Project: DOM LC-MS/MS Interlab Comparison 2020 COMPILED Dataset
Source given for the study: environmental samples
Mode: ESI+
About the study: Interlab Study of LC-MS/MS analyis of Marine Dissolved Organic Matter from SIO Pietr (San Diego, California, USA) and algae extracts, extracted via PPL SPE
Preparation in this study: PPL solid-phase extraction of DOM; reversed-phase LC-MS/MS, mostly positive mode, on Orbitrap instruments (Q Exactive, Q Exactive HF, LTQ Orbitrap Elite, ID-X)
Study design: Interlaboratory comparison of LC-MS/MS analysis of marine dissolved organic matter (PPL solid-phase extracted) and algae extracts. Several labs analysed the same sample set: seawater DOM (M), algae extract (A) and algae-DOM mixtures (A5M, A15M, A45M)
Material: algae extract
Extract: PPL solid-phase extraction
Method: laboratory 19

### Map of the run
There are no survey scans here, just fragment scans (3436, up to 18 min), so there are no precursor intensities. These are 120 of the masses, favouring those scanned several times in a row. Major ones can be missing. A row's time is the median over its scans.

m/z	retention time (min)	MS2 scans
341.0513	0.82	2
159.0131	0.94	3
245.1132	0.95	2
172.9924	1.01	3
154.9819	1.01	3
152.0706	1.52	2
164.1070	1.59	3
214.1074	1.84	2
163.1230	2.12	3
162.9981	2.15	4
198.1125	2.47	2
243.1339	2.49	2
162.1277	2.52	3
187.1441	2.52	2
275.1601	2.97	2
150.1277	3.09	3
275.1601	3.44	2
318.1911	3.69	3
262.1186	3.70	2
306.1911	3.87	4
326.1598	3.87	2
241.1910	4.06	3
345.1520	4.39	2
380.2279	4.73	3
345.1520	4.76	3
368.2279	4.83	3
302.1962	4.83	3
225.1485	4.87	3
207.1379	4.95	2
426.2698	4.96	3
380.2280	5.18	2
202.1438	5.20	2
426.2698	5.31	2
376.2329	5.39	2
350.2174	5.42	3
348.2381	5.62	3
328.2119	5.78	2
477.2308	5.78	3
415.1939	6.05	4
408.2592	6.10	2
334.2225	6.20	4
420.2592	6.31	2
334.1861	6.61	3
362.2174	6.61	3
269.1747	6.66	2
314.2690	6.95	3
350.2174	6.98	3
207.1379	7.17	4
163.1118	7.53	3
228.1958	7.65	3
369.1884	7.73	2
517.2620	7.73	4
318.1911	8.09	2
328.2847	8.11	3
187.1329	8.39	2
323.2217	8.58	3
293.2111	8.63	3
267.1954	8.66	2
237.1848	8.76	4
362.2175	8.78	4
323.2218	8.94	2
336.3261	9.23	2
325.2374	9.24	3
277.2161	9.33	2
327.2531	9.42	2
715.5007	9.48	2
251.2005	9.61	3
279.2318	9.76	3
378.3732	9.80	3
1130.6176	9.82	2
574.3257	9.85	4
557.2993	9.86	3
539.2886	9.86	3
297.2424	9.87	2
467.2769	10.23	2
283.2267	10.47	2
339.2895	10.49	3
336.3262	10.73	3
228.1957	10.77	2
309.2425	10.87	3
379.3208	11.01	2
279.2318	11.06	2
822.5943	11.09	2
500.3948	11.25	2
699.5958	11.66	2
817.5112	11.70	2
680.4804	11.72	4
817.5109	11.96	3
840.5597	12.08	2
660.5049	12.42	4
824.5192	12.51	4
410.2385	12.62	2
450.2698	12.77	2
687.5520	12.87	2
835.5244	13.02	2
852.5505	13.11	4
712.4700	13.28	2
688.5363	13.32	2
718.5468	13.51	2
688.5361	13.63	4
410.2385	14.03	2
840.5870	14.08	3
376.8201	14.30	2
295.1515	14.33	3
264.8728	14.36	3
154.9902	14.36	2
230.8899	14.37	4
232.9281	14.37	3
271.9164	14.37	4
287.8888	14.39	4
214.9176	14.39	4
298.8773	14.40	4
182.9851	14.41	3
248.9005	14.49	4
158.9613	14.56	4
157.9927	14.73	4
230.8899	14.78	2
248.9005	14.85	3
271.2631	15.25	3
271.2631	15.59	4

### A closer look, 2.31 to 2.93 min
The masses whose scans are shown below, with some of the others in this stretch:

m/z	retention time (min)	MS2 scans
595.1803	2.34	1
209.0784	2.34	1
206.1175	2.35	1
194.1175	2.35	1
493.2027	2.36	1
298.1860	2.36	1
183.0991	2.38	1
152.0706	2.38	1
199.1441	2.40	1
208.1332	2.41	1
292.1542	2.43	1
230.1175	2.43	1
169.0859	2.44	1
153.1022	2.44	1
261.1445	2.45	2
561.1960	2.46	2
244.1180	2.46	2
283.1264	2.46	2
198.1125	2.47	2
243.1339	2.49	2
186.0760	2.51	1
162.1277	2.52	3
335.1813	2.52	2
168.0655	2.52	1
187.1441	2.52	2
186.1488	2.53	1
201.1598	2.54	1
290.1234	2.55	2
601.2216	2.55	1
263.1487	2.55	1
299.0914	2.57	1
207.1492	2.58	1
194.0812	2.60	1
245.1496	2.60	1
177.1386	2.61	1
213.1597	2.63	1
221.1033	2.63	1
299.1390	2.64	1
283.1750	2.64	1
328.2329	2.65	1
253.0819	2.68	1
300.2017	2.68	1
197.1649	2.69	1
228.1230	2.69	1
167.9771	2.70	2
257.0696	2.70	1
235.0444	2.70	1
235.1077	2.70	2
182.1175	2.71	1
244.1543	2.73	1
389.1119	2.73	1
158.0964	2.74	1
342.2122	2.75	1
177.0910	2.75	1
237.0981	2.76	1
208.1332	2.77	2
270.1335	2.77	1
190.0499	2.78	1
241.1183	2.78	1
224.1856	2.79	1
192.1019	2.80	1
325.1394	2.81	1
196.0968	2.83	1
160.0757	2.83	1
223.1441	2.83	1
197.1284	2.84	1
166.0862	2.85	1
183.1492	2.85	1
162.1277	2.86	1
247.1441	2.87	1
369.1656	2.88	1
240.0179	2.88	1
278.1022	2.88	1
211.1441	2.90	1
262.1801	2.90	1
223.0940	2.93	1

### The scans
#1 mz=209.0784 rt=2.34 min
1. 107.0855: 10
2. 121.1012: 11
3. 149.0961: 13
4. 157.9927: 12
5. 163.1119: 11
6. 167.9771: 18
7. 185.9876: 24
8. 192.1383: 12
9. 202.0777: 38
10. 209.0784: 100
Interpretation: Composition C9H14NaO4+; not identified further. This ion alone may not settle the call.

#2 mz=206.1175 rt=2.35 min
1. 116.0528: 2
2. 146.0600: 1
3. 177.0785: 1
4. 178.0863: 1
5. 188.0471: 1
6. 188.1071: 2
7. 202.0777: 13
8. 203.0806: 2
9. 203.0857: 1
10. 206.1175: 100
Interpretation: Composition C12H16NO2+; not identified further. This scan alone may not settle the call.

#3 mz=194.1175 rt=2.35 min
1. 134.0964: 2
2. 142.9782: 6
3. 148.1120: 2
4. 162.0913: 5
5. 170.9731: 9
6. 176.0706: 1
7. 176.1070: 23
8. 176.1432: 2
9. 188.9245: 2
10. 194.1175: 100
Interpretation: Composition C11H16NO2+; not identified further.
Annotated peaks: 194.1175: C11H16NO2+ precursor; 176.1070: C11H14NO+ loss of H2O; 162.0913: C10H12NO+ loss of CH4O; 148.1120: C10H14N+ loss of CH2O2; 134.0964: C9H12N+ loss of C2H4O2

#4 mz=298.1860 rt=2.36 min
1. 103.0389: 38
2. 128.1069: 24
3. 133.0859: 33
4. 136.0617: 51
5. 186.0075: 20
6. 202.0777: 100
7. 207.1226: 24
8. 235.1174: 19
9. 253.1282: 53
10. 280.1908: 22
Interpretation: Composition C12H28NO7+; not identified further. This scan alone may not settle the call.

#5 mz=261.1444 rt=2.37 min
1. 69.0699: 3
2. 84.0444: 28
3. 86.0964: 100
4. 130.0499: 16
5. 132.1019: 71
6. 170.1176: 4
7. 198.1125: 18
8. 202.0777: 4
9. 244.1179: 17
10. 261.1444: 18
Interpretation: Level 2: gamma-Glutamylleucine | C11H20N2O5 | [M+H]+ | CC(C)CC(NC(=O)CCC(N)C(=O)O)C(=O)O Isomers are not excluded.
Annotated peaks: 261.1444: C11H21N2O5+ precursor; 244.1179: C11H18NO5+ loss of NH3; 198.1125: C10H16NO3+ loss of CH5NO2; 170.1176: C9H16NO2+ loss of C2H5NO3; 132.1019: C6H14NO2+ loss of C5H7NO3; 130.0499: C5H8NO3+ loss of C6H13NO2; 86.0964: C5H12N+ loss of C6H9NO5; 84.0444: C4H6NO+ loss of C7H15NO4

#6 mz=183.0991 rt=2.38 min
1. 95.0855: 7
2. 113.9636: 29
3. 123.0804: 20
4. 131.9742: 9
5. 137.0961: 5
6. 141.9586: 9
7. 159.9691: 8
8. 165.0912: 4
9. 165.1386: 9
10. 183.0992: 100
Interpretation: Composition C6H11N6O+; not identified further.

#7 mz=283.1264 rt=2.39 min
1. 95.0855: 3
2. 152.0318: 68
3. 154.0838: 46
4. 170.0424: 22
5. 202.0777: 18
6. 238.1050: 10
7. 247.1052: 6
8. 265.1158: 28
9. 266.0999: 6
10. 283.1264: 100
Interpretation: Appears at about the same time as scan 5, and the two masses fit one molecule, C11H20N2O5, as [M+H]+ there and [M+Na]+ here. Tentatively gamma-Glutamylleucine, CC(C)CC(NC(=O)CCC(N)C(=O)O)C(=O)O or a related isomer (C11H20N2O5, [M+Na]+).
Annotated peaks: 283.1264: C11H20N2NaO5+ precursor; 266.0999: C11H17NNaO5+ loss of NH3; 265.1158: C11H18N2NaO4+ loss of H2O; 238.1050: C10H17NNaO4+ loss of CH3NO; 170.0424: C5H9NNaO4+ loss of C6H11NO; 154.0838: C6H13NNaO2+ loss of C5H7NO3; 152.0318: C5H7NNaO3+ loss of C6H13NO2; 95.0855: C7H11+ loss of C4H9N2NaO5

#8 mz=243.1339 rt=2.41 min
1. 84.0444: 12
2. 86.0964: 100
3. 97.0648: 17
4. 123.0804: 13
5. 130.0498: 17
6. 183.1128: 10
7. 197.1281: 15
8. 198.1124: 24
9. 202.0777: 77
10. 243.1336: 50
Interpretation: Composition C11H19N2O4+; not identified further.
Annotated peaks: 243.1336: C11H19N2O4+ precursor; 198.1124: C10H16NO3+ loss of CH3NO; 197.1281: C10H17N2O2+ loss of CH2O2; 183.1128: C9H15N2O2+ loss of C2H4O2; 130.0498: C5H8NO3+ loss of C6H11NO; 97.0648: C6H9O+ loss of C5H10N2O3; 86.0964: C5H12N+ loss of C6H7NO4; 84.0444: C4H6NO+ loss of C7H13NO3

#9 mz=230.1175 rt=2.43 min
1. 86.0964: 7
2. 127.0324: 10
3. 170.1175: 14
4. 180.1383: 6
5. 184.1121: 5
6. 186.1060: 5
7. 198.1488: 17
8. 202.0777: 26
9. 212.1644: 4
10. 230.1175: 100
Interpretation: Ion formula probably C14H16NO2+.

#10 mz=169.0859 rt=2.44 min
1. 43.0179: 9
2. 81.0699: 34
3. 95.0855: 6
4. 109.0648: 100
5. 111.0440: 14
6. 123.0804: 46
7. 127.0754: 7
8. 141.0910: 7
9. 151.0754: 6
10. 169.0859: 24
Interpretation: Likely formula C9H12O3 ([M+H]+, ion C9H13O3+).
Annotated peaks: 169.0859: C9H13O3+ precursor; 151.0754: C9H11O2+ loss of H2O; 141.0910: C8H13O2+ loss of CO; 127.0754: C7H11O2+ loss of C2H2O; 111.0440: C6H7O2+ loss of C3H6O; 109.0648: C7H9O+ loss of C2H4O2; 95.0855: C7H11+ loss of C2H2O3; 81.0699: C6H9+ loss of C3H4O3; 43.0179: C2H3O+ loss of C7H10O2
Chance of each structure for C9H12O3 [M+H]+: 3-methyl-2-(3-oxobutyl)-2H-furan-5-one, CC(=O)CCC1OC(=O)C=C1C 0.27; 3,5-dimethyl-5-(2-oxopropyl)furan-2-one, CC(=O)CC1(C)C=C(C)C(=O)O1 0.14; CC(=O)CCC1=C(C)COC1=O (in silico) 0.05; other 0.54

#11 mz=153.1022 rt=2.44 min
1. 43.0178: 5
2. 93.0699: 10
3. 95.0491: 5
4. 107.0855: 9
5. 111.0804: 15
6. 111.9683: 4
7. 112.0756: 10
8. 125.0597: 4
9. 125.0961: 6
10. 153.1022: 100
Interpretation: Composition C8H13N2O+; not identified further.
Annotated peaks: 153.1022: C8H13N2O+ precursor; 112.0756: C6H10NO+ loss of C2H3N; 111.0804: C7H11O+ loss of CH2N2; 95.0491: C6H7O+ loss of C2H6N2; 93.0699: C7H9+ loss of CH4N2O; 43.0178: C2H3O+ loss of C6H10N2

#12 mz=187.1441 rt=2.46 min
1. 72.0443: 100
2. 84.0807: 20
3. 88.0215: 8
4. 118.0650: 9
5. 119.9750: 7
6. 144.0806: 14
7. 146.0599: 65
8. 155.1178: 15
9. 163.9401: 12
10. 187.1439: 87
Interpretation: Likely formula C9H18N2O2 ([M+H]+, ion C9H19N2O2+). This scan alone may not settle the call.
Annotated peaks: 187.1439: C9H19N2O2+ precursor; 155.1178: C8H15N2O+ loss of CH4O; 84.0807: C5H10N+ loss of C4H9NO2; 72.0443: C3H6NO+ loss of C6H13NO

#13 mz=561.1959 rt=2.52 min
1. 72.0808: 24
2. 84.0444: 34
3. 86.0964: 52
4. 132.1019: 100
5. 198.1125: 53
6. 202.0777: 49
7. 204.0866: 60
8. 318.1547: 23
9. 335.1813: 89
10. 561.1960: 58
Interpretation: Ion formula probably C20H37N2O14S+.
Annotated peaks: 561.1960: C20H37N2O14S+ precursor; 335.1813: C14H27N2O7+; 318.1547: C14H24NO7+; 204.0866: C8H14NO5+; 198.1125: C10H16NO3+; 132.1019: C6H14NO2+; 86.0964: C5H12N+; 84.0444: C4H6NO+; 72.0808: C4H10N+

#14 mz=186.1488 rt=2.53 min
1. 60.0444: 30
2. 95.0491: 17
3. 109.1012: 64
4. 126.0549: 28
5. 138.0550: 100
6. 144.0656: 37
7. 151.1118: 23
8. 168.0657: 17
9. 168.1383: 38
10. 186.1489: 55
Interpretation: Likely formula C10H19NO2 ([M+H]+, ion C10H20NO2+).

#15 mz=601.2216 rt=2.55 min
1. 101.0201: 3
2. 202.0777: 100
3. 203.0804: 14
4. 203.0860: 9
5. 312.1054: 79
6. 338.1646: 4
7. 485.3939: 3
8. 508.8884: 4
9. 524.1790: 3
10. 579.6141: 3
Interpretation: Likely formula C12H19NO7 ([2M+Na]+, ion C24H38N2NaO14+). This ion alone may not settle the call.
Annotated peaks: 312.1054: C12H19NNaO7+; 203.0860: C16H11+

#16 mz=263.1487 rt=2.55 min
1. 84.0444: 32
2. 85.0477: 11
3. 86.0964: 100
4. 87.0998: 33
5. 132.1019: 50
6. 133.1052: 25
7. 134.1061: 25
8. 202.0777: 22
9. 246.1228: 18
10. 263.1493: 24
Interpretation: Losses from the precursor: NH3 to 246.1228, C5H7NO3 to 134.1061. Low-mass fragments fit 132.1019 C6H14NO2+, 86.0964 C5H12N+, 84.0444 C4H6NO+. Commonly read as 86.0964 (leucine or isoleucine immonium), 84.0444 (glutamate or glutamine fragment), though other structures fit. No confident formula. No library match.

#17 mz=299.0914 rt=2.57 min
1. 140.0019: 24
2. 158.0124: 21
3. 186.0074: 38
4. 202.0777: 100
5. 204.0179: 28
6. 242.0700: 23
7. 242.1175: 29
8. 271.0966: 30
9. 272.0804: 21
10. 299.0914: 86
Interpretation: Likely calcium adduct ion: CaC11H19N2O5+.

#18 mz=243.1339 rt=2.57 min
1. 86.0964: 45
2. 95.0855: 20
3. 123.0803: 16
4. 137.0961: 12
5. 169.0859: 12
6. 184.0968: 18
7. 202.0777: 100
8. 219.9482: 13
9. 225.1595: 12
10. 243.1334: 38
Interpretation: Composition C11H19N2O4+; not identified further. This scan alone may not settle the call.
Annotated peaks: 243.1334: C11H19N2O4+ precursor; 184.0968: C9H14NO3+ loss of C2H5NO; 169.0859: C9H13O3+ loss of C2H6N2O; 95.0855: C7H11+ loss of C4H8N2O4; 86.0964: C5H12N+ loss of C6H7NO4

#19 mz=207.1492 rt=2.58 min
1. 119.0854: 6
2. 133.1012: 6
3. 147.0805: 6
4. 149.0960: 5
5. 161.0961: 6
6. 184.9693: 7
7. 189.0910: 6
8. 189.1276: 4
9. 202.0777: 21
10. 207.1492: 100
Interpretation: Low-mass fragments fit 149.0960 C10H13O+, 133.1012 C10H13+, 119.0854 C9H11+. No confident formula. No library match.

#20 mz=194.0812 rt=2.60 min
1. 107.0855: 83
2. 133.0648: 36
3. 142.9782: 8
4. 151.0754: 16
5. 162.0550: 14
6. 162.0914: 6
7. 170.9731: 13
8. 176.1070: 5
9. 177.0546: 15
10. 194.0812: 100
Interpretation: Composition C10H12NO3+; not identified further.
Annotated peaks: 194.0812: C10H12NO3+ precursor; 177.0546: C10H9O3+ loss of NH3; 162.0550: C9H8NO2+ loss of CH4O; 151.0754: C9H11O2+ loss of HNCO; 133.0648: C9H9O+ loss of CH3NO2; 107.0855: C8H11+ loss of C2HNO3

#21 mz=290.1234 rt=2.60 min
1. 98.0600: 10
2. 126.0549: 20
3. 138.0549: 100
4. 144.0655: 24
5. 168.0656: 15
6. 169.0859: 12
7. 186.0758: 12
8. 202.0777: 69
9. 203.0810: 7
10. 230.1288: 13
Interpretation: Appears at about the same time as scan 15, and the two masses fit one molecule, C12H19NO7, as [2M+Na]+ there and [M+H]+ here. So this ion is probably C12H20NO7+.
Annotated peaks: 186.0758: C8H12NO4+ loss of C4H8O3; 169.0859: C9H13O3+ loss of C3H7NO4; 168.0656: C8H10NO3+ loss of C4H10O4; 144.0655: C6H10NO3+ loss of C6H10O4; 138.0549: C7H8NO2+ loss of C5H12O5; 126.0549: C6H8NO2+ loss of C6H12O5; 98.0600: C5H8NO+ loss of C7H12O6
Chance of each structure for C12H19NO7 [M+H]+: CC(=O)N(C(=O)C1CC1)C1C(O)OC(CO)C(O)C1O (in silico) 0.09; C=C(C)C(=O)OC1OC(CO)C(O)C(O)C1NC(C)=O 0.07; C=C(C)C(=O)OCC1OC(O)C(NC(C)=O)C(O)C1O 0.04; other 0.80

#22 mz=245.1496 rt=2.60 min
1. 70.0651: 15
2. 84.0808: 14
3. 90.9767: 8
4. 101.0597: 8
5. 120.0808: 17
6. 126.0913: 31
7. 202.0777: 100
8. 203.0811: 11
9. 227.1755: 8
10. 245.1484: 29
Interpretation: Composition C11H21N2O4+; not identified further. This scan alone may not settle the call.

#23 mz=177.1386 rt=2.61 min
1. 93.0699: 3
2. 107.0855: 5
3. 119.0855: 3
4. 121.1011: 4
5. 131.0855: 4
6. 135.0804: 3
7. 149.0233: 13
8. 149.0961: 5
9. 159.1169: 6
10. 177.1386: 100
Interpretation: Low-mass fragments fit 131.0855 C10H11+, 119.0855 C9H11+, 107.0855 C8H11+, 93.0699 C7H9+. No confident formula. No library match.

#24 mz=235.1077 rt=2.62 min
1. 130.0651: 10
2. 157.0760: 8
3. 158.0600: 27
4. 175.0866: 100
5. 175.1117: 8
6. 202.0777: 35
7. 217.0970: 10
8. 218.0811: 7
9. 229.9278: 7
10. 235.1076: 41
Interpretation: Likely formula C12H14N2O3 ([M+H]+, ion C12H15N2O3+).
Annotated peaks: 235.1076: C12H15N2O3+ precursor; 218.0811: C12H12NO3+ loss of NH3; 217.0970: C12H13N2O2+ loss of H2O; 175.0866: C10H11N2O+ loss of C2H4O2; 158.0600: C10H8NO+ loss of C2H7NO2; 157.0760: C10H9N2+ loss of C2H6O3; 130.0651: C9H8N+ loss of C3H7NO3

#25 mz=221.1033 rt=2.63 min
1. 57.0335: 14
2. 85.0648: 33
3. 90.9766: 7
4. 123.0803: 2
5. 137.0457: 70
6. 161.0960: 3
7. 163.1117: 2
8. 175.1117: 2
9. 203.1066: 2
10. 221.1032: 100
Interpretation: Likely formula C10H12N4O2 ([M+H]+, ion C10H13N4O2+).
Annotated peaks: 221.1032: C10H13N4O2+ precursor; 137.0457: C5H5N4O+ loss of C5H8O; 85.0648: C5H9O+ loss of C5H4N4O; 57.0335: C3H5O+ loss of C7H8N4O
Chance of each structure for C10H12N4O2 [M+H]+: CCC(=O)CCn1cnc2c(=O)[nH]cnc21 (in silico) 0.14; other 0.86

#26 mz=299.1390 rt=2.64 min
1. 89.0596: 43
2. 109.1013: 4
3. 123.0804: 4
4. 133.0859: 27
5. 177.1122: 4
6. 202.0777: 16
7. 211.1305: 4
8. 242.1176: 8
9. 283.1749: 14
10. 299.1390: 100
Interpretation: Low-mass fragments fit 133.0859 C6H13O3+, 109.1013 C8H13+, 89.0596 C4H9O2+. Commonly read as 133.0859 (polyethylene glycol unit), 89.0596 (polyethylene glycol unit), though other structures fit. No confident formula. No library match.

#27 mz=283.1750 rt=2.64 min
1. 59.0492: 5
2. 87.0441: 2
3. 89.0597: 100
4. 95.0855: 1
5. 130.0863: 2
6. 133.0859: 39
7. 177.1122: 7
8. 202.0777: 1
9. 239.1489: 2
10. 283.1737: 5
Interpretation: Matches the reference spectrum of Hexaethylene glycol. Formula C12H26O7, ion [M+H]+, structure C(COCCOCCOCCO)OCCOCCO.
Annotated peaks: 283.1737: C12H27O7+ precursor; 239.1489: C10H23O6+ loss of C2H4O; 177.1122: C8H17O4+ (*CCOCCOCCOCCO); 133.0859: C6H13O3+ (*CCOCCOCCO); 89.0597: C4H9O2+ (*CCOCCO); 87.0441: C4H7O2+

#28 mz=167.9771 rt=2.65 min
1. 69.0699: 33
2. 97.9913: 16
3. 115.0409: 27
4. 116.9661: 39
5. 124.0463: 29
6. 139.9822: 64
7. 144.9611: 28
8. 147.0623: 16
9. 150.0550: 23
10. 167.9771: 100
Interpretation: Losses from the precursor: CO to 139.9822. No confident formula. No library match.

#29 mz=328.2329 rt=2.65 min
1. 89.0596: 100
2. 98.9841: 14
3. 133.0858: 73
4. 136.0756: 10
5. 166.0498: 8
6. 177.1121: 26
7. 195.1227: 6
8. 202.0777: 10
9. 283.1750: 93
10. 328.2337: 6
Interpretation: [M+NH4]+ of C14H30O7; best candidate, uncertain: CCOCCOCCOCCOCCOCCOCCO.
Annotated peaks: 328.2337: C14H34NO7+ precursor; 283.1750: C12H27O7+ loss of C2H7N; 195.1227: C8H19O5+ loss of C6H15NO2; 177.1121: C8H17O4+; 133.0858: C6H13O3+; 89.0596: C4H9O2+
Chance of each structure for C14H30O7 [M+NH4]+: CCOCCOCCOCCOCCOCCOCCO 0.61; other 0.39

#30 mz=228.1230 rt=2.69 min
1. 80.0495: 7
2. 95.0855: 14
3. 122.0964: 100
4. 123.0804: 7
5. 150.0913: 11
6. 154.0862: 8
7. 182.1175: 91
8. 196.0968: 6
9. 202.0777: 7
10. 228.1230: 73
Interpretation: Likely formula C11H17NO4 ([M+H]+, ion C11H18NO4+). Class: Carboxylic acids and derivatives.
Annotated peaks: 228.1230: C11H18NO4+ precursor; 196.0968: C10H14NO3+ loss of CH4O; 182.1175: C10H16NO2+ loss of CH2O2; 154.0862: C8H12NO2+ loss of C3H6O2; 150.0913: C9H12NO+ loss of C2H6O3; 122.0964: C8H12N+ loss of C3H6O4; 95.0855: C7H11+ loss of C4H7NO4; 80.0495: C5H6N+ loss of C6H12O4
Chance of each structure for C11H17NO4 [M+H]+: C=C(C)C1CNC(C(=O)O)C1CC(=O)OC (in silico) 0.15; other 0.85

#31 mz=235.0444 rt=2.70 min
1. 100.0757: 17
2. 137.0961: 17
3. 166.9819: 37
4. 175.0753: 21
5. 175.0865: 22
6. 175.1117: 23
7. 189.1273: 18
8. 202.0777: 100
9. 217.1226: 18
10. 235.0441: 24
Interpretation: Losses from the precursor: C5H8 to 166.9819. No confident formula. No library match.

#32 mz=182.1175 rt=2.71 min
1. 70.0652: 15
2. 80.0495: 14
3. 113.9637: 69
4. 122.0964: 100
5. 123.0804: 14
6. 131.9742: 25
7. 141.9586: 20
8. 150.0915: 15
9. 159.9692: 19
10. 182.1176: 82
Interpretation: Composition C10H16NO2+; not identified further. Possibly formed in the source.
Annotated peaks: 182.1176: C10H16NO2+ precursor; 150.0915: C9H12NO+ loss of CH4O; 122.0964: C8H12N+ loss of C2H4O2; 80.0495: C5H6N+ loss of C5H10O2; 70.0652: C4H8N+ loss of C6H8O2

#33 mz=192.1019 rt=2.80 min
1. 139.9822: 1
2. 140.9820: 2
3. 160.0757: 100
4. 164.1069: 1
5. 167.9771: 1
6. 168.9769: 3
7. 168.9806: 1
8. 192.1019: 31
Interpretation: Composition C11H14NO2+; not identified further.
Annotated peaks: 192.1019: C11H14NO2+ precursor; 160.0757: C10H10NO+ loss of CH4O

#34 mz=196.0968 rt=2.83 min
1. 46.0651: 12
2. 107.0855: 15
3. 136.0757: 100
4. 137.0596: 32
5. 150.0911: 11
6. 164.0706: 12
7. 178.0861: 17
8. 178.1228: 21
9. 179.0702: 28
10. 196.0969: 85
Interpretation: Composition C10H14NO3+; not identified further.
Annotated peaks: 196.0969: C10H14NO3+ precursor; 179.0702: C10H11O3+ loss of NH3; 178.0861: C10H12NO2+ loss of H2O; 164.0706: C9H10NO2+ loss of CH4O; 150.0911: C9H12NO+ loss of CH2O2; 137.0596: C8H9O2+ loss of C2H5NO; 136.0757: C8H10NO+ loss of C2H4O2; 107.0855: C8H11+ loss of C2H3NO3; 46.0651: C2H8N+ loss of C8H6O3

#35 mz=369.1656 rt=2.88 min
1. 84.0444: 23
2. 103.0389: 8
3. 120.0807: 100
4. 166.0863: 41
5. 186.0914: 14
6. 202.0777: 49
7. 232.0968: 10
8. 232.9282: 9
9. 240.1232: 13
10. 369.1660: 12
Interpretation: Likely formula C17H24N2O7 ([M+H]+, ion C17H25N2O7+).
Annotated peaks: 369.1660: C17H25N2O7+ precursor; 240.1232: C12H18NO4+ loss of C5H7NO3; 232.0968: C13H14NO3+ loss of C4H11NO4; 186.0914: C12H12NO+ loss of C5H13NO6; 166.0863: C9H12NO2+; 120.0807: C8H10N+; 103.0389: C4H7O3+; 84.0444: C4H6NO+
Chance of each structure for C17H24N2O7 [M+H]+: NC(CCC(=O)NC(Cc1ccccc1)C(=O)OCC(O)CO)C(=O)O (in silico) 0.15; other 0.85

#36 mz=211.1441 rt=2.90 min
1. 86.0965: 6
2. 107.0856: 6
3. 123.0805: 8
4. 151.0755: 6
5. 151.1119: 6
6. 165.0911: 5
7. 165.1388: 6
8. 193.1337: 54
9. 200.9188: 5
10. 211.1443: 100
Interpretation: Likely formula C11H18N2O2 ([M+H]+, ion C11H19N2O2+).
Annotated peaks: 211.1443: C11H19N2O2+ precursor; 193.1337: C11H17N2O+ loss of H2O; 165.1388: C10H17N2+ loss of CH2O2; 165.0911: C10H13O2+ loss of CH6N2; 151.1119: C10H15O+ loss of CH4N2O; 151.0755: C9H11O2+ loss of C2H8N2; 107.0856: C8H11+ loss of C3H8N2O2; 86.0965: C5H12N+ loss of C6H7NO2
Chance of each structure for C11H18N2O2 [M+H]+: Cyclo(proline-leucine), CC(C)CC1NC(=O)C2CCCN2C1=O 0.46; other 0.54

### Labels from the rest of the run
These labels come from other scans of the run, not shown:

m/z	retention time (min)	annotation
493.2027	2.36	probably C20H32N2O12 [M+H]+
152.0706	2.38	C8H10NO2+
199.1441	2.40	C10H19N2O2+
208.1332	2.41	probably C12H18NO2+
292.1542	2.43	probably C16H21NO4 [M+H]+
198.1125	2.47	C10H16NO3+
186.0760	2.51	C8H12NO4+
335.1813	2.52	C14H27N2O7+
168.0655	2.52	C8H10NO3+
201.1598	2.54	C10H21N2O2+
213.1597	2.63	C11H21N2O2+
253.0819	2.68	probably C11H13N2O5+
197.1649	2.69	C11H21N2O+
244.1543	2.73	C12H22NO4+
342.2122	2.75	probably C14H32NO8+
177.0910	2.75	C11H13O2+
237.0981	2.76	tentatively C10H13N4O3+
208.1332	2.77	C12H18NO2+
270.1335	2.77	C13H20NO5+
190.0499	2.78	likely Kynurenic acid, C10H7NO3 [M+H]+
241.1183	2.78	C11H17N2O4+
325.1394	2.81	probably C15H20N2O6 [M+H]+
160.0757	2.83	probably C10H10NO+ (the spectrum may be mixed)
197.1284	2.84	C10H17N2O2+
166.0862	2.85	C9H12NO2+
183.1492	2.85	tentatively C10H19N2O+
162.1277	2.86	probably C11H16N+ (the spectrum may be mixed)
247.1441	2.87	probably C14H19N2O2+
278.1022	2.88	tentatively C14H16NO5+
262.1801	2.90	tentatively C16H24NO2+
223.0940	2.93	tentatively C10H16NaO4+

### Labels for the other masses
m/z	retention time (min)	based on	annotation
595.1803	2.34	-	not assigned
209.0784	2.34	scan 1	probably C9H14NaO4+
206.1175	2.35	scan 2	probably C12H16NO2+
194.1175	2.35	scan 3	C11H16NO2+
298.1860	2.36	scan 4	probably C12H28NO7+
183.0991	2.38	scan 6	probably C6H11N6O+
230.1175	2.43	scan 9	tentatively C14H16NO2+
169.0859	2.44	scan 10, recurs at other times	probably C9H12O3 [M+H]+ (perhaps background, or a peak's tail)
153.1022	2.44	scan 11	C8H13N2O+
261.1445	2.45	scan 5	putatively gamma-Glutamylleucine or an isomer, C11H20N2O5 [M+H]+
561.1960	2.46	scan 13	tentatively C20H37N2O14S+
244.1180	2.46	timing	probably [M+H-NH3]+ of the molecule that gives 261.1445 (putatively gamma-Glutamylleucine or an isomer)
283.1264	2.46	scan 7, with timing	probably [M+Na]+ of the molecule that gives 261.1445 (putatively gamma-Glutamylleucine or an isomer)
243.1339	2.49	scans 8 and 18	C11H19N2O4+
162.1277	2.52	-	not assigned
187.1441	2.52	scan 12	probably C9H18N2O2 [M+H]+
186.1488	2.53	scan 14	probably C10H19NO2 [M+H]+
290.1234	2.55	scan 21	probably C12H19NO7 [M+H]+
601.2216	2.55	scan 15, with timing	probably [2M+Na]+ of the molecule that gives 290.1234 (C12H19NO7)
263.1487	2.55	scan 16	not assigned
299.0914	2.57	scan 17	probably a calcium adduct ion
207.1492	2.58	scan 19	not assigned
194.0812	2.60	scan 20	C10H12NO3+
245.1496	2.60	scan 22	probably C11H21N2O4+
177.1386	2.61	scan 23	not assigned
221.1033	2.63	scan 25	probably C10H12N4O2 [M+H]+
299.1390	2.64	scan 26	not assigned
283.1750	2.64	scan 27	putatively Hexaethylene glycol, C12H26O7 [M+H]+, usually a lab contaminant
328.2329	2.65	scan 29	tentatively CCOCCOCCOCCOCCOCCOCCO, C14H30O7 [M+NH4]+, usually a lab contaminant
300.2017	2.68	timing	probably [M+NH4]+ of the molecule that gives 283.1750 (putatively Hexaethylene glycol), usually a lab contaminant
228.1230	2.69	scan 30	probably C11H17NO4 [M+H]+
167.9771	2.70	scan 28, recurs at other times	not assigned (perhaps background, or a peak's tail)
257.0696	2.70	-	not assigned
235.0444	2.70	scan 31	not assigned
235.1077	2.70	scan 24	probably C12H14N2O3 [M+H]+
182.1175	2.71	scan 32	C10H16NO2+
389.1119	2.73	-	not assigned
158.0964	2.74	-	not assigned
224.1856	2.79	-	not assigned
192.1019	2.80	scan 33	C11H14NO2+
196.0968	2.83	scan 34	C10H14NO3+
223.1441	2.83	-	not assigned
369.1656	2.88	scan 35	probably C17H24N2O7 [M+H]+
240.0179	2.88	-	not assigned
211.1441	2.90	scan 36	probably C11H18N2O2 [M+H]+

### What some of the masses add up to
- At 2.45 min, 3 masses probably come from one molecule, putatively gamma-Glutamylleucine or an isomer (C11H20N2O5): 261.1445 [M+H]+, 283.1264 [M+Na]+ and 244.1180 [M+H-NH3]+.
- At 2.55 min, 2 masses probably come from one molecule, C12H19NO7: 290.1234 [M+H]+ and 601.2216 [2M+Na]+.
- At 2.64 min, 2 masses probably come from one molecule, putatively Hexaethylene glycol (C12H26O7), usually a lab contaminant: 283.1750 [M+H]+ and 300.2017 [M+NH4]+.